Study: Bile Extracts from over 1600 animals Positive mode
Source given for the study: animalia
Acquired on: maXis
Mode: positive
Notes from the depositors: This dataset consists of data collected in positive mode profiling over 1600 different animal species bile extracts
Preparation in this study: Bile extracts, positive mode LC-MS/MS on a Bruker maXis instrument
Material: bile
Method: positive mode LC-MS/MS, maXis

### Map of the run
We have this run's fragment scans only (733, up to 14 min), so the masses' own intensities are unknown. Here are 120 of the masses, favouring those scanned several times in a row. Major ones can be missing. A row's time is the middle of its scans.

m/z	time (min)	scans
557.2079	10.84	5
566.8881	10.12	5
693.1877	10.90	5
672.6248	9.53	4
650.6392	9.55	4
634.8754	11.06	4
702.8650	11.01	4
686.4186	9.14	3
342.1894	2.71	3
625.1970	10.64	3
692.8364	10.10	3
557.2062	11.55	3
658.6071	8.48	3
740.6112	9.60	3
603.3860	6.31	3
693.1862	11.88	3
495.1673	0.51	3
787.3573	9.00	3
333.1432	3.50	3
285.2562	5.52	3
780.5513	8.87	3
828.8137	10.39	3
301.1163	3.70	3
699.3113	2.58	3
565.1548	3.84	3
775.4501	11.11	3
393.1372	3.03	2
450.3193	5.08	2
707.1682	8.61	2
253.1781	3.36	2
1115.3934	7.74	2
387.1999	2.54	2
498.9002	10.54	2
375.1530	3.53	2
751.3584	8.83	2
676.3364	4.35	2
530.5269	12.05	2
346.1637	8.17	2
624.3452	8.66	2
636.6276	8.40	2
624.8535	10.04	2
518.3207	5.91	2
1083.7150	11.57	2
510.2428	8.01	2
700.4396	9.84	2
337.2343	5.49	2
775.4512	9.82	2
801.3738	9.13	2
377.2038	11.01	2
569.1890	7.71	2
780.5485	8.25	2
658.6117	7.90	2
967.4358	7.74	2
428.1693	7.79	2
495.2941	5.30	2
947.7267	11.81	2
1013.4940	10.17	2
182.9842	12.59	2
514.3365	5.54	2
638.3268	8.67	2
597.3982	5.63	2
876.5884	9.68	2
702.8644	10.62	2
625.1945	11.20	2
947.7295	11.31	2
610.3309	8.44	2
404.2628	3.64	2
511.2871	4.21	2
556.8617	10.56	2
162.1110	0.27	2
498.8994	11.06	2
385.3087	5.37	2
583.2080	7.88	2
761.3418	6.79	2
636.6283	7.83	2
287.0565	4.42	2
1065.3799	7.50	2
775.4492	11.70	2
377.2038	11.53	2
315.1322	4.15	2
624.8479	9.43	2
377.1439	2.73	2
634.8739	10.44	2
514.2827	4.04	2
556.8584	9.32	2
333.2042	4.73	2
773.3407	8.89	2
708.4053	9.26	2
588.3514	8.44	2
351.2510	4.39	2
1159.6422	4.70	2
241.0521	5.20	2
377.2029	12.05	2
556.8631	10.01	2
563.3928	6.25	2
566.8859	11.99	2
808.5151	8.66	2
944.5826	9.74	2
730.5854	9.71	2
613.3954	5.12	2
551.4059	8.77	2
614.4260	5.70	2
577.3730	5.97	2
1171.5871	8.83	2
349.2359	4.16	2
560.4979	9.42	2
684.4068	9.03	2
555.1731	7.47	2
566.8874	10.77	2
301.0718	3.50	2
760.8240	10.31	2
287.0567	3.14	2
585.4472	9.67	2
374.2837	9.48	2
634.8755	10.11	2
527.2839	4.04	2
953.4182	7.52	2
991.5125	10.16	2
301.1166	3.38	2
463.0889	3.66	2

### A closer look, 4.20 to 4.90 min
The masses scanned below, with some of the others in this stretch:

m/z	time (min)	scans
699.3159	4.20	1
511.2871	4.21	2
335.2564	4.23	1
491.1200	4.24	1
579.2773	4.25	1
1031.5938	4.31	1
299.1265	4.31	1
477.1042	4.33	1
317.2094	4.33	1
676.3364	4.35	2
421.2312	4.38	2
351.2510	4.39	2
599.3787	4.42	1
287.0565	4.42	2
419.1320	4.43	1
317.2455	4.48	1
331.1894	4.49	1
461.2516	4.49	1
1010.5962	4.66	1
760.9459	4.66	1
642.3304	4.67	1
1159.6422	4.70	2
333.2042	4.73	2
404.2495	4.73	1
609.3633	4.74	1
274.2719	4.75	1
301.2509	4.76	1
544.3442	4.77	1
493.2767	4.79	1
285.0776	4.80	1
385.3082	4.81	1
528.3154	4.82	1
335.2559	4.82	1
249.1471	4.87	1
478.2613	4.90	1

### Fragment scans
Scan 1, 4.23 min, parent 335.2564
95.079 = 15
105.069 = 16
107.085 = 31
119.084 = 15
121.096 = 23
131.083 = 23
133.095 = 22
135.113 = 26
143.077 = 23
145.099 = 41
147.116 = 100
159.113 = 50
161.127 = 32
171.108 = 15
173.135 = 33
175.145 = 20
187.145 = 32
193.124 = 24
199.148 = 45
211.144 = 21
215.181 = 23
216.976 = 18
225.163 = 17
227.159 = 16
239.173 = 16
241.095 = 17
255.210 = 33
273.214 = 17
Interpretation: The ion is C21H35O3+. Some main peaks are unassigned, so the spectrum may be mixed.

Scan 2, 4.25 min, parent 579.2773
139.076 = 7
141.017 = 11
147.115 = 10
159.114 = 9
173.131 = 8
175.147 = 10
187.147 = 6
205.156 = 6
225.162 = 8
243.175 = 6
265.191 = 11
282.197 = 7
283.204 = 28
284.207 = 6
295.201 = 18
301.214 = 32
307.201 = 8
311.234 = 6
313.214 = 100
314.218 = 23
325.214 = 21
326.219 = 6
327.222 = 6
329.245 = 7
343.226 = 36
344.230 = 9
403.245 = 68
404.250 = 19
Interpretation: Best ion formula, uncertain: C30H43O11+.
Assigned peaks:
  403.245 = C24H35O5+
  343.226 = C22H31O3+
  329.245 = C22H33O2+
  325.214 = C22H29O2+
  313.214 = C21H29O2+
  311.234 = C22H31O+
  301.214 = C20H29O2+
  283.204 = C20H27O+
  225.162 = C17H21+
  187.147 = C14H19+
  175.147 = C13H19+
  173.131 = C13H17+
  147.115 = C11H15+
  141.017 = C6H5O4+

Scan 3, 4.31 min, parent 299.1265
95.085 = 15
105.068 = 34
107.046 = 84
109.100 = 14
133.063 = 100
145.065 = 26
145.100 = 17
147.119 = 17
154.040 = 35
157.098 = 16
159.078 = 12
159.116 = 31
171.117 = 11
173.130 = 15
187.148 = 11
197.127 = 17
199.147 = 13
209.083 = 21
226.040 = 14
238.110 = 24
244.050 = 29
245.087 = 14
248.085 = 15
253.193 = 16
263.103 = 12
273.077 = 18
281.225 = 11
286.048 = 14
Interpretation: Tentatively Enterolactone, O=C1OCC(Cc2cccc(O)c2)C1Cc1cccc(O)c1 (C18H18O4, [M+H]+). Some main peaks are unassigned, so the spectrum may be mixed.

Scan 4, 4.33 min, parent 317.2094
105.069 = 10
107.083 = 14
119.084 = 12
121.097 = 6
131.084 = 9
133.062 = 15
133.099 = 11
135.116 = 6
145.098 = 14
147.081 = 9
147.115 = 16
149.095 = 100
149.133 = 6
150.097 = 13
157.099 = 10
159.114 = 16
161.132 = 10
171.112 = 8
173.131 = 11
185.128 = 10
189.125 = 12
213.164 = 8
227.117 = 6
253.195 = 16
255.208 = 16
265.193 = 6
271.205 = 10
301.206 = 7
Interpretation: Candidate ion formulas, none certain: C20H29O3+ 0.91. If C20H29O3+: assigned product ions: 255.208 C19H27+, 173.131 C13H17+, 161.132 C12H17+, 149.095 C10H13O+, 147.115 C11H15+, 135.116 C10H15+, 133.099 C10H13+, 131.084 C10H11+, 119.084 C9H11+, 105.069 C8H9+. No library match.

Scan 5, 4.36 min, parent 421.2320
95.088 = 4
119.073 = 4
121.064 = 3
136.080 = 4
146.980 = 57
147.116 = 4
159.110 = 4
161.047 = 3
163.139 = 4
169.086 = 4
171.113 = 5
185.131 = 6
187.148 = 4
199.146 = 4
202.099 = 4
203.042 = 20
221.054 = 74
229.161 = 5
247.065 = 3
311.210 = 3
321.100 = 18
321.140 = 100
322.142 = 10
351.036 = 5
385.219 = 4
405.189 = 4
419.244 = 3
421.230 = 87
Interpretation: The ion is C18H39NaO7P+. Likely class: Organic phosphoric acids and derivatives.
Assigned peaks:
  421.230 = C18H39NaO7P+ precursor
  321.140 = C12H27NaO6P+
  221.054 = C6H15NaO5P+
  203.042 = C6H13NaO4P+
  199.146 = C15H19+
  185.131 = C14H17+
  146.980 = C2H5NaO4P+

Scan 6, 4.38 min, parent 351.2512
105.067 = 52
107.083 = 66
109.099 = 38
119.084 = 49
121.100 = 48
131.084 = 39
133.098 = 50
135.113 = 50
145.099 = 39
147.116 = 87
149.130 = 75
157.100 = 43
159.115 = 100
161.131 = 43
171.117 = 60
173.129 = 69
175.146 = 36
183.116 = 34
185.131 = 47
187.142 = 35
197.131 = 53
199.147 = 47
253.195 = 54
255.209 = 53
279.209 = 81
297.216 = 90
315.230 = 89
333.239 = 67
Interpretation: C21H35O4+; most likely C21H34O4 as [M+H]+. No structure assigned. Likely class: Steroids and steroid derivatives.
Assigned peaks:
  333.239 = C21H33O3+ (H2O lost)
  315.230 = C21H31O2+ (2 H2O lost)
  279.209 = C21H27+
  255.209 = C19H27+
  253.195 = C19H25+
  185.131 = C14H17+
  183.116 = C14H15+
  175.146 = C13H19+
  171.117 = C13H15+
  161.131 = C12H17+
  159.115 = C12H15+
  157.100 = C12H13+
  149.130 = C11H17+
  147.116 = C11H15+
  131.084 = C10H11+
  121.100 = C9H13+
Chance of each structure for C21H34O4 [M+H]+:
  30% 3alpha,20alpha,21-Trihydroxy-5beta-pregnane-11-one, CC12CC(=O)C3C(CCC4CC(O)CCC43C)C1CCC2C(O)CO
  7% Pregnanetriolone, CC(O)C1(O)CCC2C3CCC4CC(O)CCC4(C)C3C(=O)CC21C
  63% none of these

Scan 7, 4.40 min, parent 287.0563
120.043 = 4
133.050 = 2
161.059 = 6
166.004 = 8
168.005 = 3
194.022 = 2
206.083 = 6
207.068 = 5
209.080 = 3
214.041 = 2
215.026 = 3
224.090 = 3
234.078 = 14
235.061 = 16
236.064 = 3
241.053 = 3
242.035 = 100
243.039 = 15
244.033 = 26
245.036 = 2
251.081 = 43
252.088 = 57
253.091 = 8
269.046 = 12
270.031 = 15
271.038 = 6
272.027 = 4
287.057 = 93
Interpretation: The ion is C15H12ClN2O2+.
Assigned peaks:
  287.057 = C15H12ClN2O2+ precursor
  270.031 = C15H9ClNO2+ (NH3 lost)
  269.046 = C15H10ClN2O+ (H2O lost)
  252.088 = C15H12N2O2+•
  251.081 = C15H11N2O2+ (HCl lost)
  242.035 = C14H9ClNO+ (CH3NO lost)
  234.078 = C15H10N2O+•
  166.004 = C8H5ClNO+
  161.059 = C10H9O2+

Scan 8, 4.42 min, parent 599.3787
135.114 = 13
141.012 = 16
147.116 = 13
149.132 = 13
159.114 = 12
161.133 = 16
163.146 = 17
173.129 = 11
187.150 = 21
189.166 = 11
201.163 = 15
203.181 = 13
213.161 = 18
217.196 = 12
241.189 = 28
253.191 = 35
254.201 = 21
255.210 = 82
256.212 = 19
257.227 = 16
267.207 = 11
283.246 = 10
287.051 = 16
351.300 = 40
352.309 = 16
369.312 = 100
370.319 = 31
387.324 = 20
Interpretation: Fragments with one fitting formula: 163.146 C12H19+, 147.116 C11H15+. No confident formula. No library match.

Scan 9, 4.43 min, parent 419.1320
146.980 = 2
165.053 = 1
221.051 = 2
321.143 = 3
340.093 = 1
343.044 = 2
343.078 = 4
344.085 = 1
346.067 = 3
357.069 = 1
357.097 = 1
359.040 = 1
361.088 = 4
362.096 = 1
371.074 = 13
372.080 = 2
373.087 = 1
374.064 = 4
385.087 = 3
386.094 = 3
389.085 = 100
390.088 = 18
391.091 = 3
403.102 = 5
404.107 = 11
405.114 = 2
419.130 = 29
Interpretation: [M+H]+ of C21H22O9; a weak lead is 7-Hydroxy-3,3',4',5,6,8-hexamethoxyflavone, COc1ccc(-c2oc3c(OC)c(O)c(OC)c(OC)c3c(=O)c2OC)cc1OC or something close to it. Likely class: Flavonoids.
Assigned peaks:
  419.130 = C21H23O9+ precursor
  404.107 = C20H20O9+•
  389.085 = C19H17O9+ (C2H6 lost)
  371.074 = C19H15O8+
  361.088 = C18H17O8+ (C3H6O lost)
  343.078 = C18H15O7+ (C3H8O2 lost)

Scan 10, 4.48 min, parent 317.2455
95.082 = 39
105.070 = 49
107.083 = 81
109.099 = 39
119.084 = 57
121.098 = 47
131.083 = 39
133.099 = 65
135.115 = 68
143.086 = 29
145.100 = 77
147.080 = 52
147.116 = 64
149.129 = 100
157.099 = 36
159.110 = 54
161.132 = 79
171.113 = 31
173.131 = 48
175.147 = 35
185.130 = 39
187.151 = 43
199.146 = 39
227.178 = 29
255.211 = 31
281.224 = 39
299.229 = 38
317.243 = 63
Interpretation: Losses from the precursor: 2 H2O to 281.224. Fragments with one fitting formula: 173.131 C13H17+, 161.132 C12H17+, 147.116 C11H15+, 145.100 C11H13+, 135.115 C10H15+, 119.084 C9H11+. No confident formula. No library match.

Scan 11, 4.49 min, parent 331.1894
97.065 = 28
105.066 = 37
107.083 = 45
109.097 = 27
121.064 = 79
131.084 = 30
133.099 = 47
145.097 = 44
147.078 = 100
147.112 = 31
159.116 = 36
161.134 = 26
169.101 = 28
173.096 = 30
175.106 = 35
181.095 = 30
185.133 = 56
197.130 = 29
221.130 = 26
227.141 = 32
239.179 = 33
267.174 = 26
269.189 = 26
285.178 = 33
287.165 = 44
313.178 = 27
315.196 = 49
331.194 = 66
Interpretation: Losses from the precursor: H2O to 313.178, CH2O2 + H2O to 267.174, C6H10O4 to 185.133. Fragments with one fitting formula: 159.116 C12H15+, 133.099 C10H13+. No confident formula. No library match.

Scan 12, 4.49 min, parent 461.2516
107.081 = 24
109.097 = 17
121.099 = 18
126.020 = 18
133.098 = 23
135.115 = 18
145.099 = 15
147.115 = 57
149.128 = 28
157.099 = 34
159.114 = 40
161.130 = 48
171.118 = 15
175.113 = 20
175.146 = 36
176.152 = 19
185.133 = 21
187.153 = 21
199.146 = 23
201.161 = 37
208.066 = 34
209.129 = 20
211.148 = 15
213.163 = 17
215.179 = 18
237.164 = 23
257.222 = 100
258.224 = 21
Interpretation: Fragments with one fitting formula: 161.130 C12H17+, 147.115 C11H15+, 145.099 C11H13+. No confident formula. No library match.

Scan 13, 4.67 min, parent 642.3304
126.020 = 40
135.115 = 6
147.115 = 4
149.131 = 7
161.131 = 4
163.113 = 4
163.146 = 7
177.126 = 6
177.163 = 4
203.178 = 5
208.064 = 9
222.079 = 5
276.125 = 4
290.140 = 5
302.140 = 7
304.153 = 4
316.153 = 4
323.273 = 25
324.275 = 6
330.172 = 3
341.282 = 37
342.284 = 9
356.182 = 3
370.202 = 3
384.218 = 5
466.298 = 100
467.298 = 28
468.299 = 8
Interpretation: Losses from the precursor: C6H8O6 to 466.298. Fragments with one fitting formula: 163.146 C12H19+, 149.131 C11H17+. No confident formula. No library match.

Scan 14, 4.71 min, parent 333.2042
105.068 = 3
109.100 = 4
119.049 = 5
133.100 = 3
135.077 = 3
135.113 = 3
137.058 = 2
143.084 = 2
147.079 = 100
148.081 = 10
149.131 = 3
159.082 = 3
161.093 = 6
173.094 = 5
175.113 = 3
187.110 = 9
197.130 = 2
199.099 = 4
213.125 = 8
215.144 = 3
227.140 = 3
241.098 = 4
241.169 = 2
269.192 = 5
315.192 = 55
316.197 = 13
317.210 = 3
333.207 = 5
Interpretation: C20H29O4+; most likely C20H28O4 as [M+H]+. No structure assigned.
Assigned peaks:
  333.207 = C20H29O4+ precursor
  315.192 = C20H27O3+ (H2O lost)
  213.125 = C15H17O+
  187.110 = C13H15O+
  173.094 = C12H13O+
  147.079 = C10H11O+
  119.049 = C8H7O+
  109.100 = C8H13+
Chance of each structure for C20H28O4 [M+H]+:
  32% CC(C)(O)c1ccc2c(c1)C(O)CC1C(C)(C(=O)O)CCCC21C
  8% COC(=O)C1(C)CCCC2(C)c3cc(O)c(CO)c(C)c3CCC12
  5% CC(C)(O)c1cc(O)c2c(c1)CCC1C(C)(C(=O)O)CCCC21C
  3% CC(CO)c1c(O)ccc2c1CCC1C(C)(C(=O)O)CCCC21C
  52% none of these

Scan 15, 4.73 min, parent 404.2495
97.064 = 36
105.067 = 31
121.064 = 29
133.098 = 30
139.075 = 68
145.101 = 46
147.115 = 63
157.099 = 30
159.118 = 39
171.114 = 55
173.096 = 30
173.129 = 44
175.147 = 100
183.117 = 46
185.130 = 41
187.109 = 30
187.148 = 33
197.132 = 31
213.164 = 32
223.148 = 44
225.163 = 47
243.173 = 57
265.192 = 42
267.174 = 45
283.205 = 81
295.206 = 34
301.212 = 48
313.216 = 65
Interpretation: Fragments with one fitting formula: 147.115 C11H15+, 145.101 C11H13+, 121.064 C8H9O+. No confident formula. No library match.

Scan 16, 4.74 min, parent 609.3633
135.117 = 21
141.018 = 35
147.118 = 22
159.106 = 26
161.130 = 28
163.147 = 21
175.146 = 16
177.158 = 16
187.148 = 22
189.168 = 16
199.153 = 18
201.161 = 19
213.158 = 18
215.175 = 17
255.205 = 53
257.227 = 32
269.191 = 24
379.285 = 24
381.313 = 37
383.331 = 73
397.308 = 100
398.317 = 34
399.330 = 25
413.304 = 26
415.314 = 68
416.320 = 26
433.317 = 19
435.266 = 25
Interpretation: Best ion formula, uncertain: C33H53O10+. This scan alone may not settle the call.

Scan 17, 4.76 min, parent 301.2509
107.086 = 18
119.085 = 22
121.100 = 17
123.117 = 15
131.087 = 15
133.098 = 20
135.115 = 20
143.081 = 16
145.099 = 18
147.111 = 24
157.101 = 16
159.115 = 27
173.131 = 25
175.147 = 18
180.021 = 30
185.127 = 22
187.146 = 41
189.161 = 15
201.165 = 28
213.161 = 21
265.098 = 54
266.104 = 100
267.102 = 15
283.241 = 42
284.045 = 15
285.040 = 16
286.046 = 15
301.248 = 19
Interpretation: Best ion formula, uncertain: C21H33O+.

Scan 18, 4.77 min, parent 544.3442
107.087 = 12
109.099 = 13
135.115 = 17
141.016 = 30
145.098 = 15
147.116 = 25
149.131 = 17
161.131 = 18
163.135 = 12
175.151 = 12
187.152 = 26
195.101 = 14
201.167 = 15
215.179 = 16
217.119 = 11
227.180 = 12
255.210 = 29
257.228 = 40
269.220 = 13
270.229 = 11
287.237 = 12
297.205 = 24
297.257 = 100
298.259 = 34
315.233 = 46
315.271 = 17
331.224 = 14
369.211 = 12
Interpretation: Best ion formula, uncertain: C28H50NO9+.

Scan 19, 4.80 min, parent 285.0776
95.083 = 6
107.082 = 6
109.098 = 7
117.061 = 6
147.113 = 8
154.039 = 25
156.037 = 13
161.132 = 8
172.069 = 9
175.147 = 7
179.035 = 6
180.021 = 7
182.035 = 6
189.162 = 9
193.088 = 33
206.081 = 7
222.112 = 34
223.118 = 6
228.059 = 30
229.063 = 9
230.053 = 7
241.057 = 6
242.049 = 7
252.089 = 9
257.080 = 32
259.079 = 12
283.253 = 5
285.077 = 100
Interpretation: C16H14ClN2O+; most likely C16H13ClN2O as [M+H]+. No structure assigned.

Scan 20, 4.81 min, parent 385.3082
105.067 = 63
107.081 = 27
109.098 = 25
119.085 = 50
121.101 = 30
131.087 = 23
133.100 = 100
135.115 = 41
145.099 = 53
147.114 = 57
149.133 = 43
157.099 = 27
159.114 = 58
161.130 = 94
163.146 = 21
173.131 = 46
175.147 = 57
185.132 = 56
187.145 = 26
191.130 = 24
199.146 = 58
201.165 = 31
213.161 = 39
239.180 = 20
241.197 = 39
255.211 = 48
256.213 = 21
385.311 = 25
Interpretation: The ion is C26H41O2+.

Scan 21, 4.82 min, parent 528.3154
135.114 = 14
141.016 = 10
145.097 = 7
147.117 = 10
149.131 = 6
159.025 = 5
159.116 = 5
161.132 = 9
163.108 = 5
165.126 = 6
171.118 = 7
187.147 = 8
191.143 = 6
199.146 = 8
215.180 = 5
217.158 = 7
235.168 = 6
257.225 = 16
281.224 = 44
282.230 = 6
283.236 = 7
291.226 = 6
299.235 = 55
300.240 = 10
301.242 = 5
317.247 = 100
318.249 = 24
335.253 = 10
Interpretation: Best ion formula, uncertain: C27H46NO9+.
Assigned peaks:
  317.247 = C21H33O2+
  299.235 = C21H31O+
  281.224 = C21H29+
  257.225 = C19H29+
  235.168 = C15H23O2+
  217.158 = C15H21O+
  199.146 = C15H19+
  187.147 = C14H19+
  165.126 = C11H17O+
  161.132 = C12H17+
  159.116 = C12H15+
  149.131 = C11H17+
Chance of each structure for C27H42O9 [M+NH4]+:
  14% 17alpha-hydroxypregnanolone glucuronide, CC(=O)C1(O)CCC2C3CCC4CC(OC5OC(C(=O)O)C(O)C(O)C5O)CCC4(C)C3CCC21C
  86% none of these

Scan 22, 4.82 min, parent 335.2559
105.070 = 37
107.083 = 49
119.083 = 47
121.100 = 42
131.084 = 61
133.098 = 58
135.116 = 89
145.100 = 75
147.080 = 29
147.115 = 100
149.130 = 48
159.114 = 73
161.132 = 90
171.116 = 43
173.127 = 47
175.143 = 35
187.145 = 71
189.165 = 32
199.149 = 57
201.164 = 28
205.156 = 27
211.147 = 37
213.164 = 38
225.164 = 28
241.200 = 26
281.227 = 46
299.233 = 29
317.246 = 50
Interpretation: Best ion formula, uncertain: C21H35O3+. The call may need more than this one scan. Some main peaks are unassigned, so the spectrum may be mixed.

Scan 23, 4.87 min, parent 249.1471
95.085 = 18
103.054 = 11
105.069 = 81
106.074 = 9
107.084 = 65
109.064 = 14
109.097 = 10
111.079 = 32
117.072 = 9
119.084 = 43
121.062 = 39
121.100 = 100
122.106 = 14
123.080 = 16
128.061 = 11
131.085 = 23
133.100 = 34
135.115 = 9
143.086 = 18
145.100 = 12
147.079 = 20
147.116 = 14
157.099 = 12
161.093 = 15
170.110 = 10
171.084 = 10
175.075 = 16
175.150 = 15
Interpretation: C15H21O3+; most likely C15H20O3 as [M+H]+. No structure assigned.
Assigned peaks:
  175.075 = C11H11O2+ (C4H10O lost)
  157.099 = C12H13+ (C3H8O3 lost)
  147.116 = C11H15+
  147.079 = C10H11O+
  145.100 = C11H13+
  135.115 = C10H15+
  133.100 = C10H13+
  131.085 = C10H11+
  128.061 = C10H8+•
  123.080 = C8H11O+
  121.100 = C9H13+
  119.084 = C9H11+
  111.079 = C7H11O+
  109.064 = C7H9O+
  107.084 = C8H11+
  105.069 = C8H9+
  103.054 = C8H7+
  95.085 = C7H11+

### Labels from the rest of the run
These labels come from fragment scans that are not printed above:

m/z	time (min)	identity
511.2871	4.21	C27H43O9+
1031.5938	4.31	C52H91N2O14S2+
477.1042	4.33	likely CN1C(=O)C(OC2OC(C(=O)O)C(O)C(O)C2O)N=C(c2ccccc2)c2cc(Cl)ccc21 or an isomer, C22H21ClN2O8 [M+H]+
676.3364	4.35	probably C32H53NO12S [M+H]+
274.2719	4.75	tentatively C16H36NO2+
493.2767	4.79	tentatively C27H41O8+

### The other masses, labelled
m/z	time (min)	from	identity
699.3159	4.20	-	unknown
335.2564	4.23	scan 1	probably C21H35O3+ (the spectrum may be mixed)
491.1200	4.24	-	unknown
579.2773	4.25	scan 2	tentatively C30H43O11+
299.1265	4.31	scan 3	tentatively Enterolactone, C18H18O4 [M+H]+ (the spectrum may be mixed)
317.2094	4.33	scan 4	unknown
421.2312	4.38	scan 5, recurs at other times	C18H39NaO7P+ (perhaps background, or a peak's tail)
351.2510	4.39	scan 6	probably C21H34O4 [M+H]+
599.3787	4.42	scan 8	unknown
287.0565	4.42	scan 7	C15H12ClN2O2+
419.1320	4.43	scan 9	tentatively 7-Hydroxy-3,3',4',5,6,8-hexamethoxyflavone or an isomer, C21H22O9 [M+H]+
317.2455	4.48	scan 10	unknown
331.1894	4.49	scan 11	unknown
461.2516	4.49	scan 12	unknown
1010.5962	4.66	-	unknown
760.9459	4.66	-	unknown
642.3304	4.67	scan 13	unknown
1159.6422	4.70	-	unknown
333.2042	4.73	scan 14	probably C20H28O4 [M+H]+
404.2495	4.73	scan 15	unknown
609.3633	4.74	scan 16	tentatively C33H53O10+
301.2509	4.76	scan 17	tentatively C21H33O+
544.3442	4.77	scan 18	tentatively C28H50NO9+
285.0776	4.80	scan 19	probably C16H13ClN2O [M+H]+
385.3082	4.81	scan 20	probably C26H41O2+
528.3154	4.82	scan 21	tentatively C27H46NO9+
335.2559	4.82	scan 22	tentatively C21H35O3+ (the spectrum may be mixed)
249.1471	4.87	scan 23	probably C15H20O3 [M+H]+
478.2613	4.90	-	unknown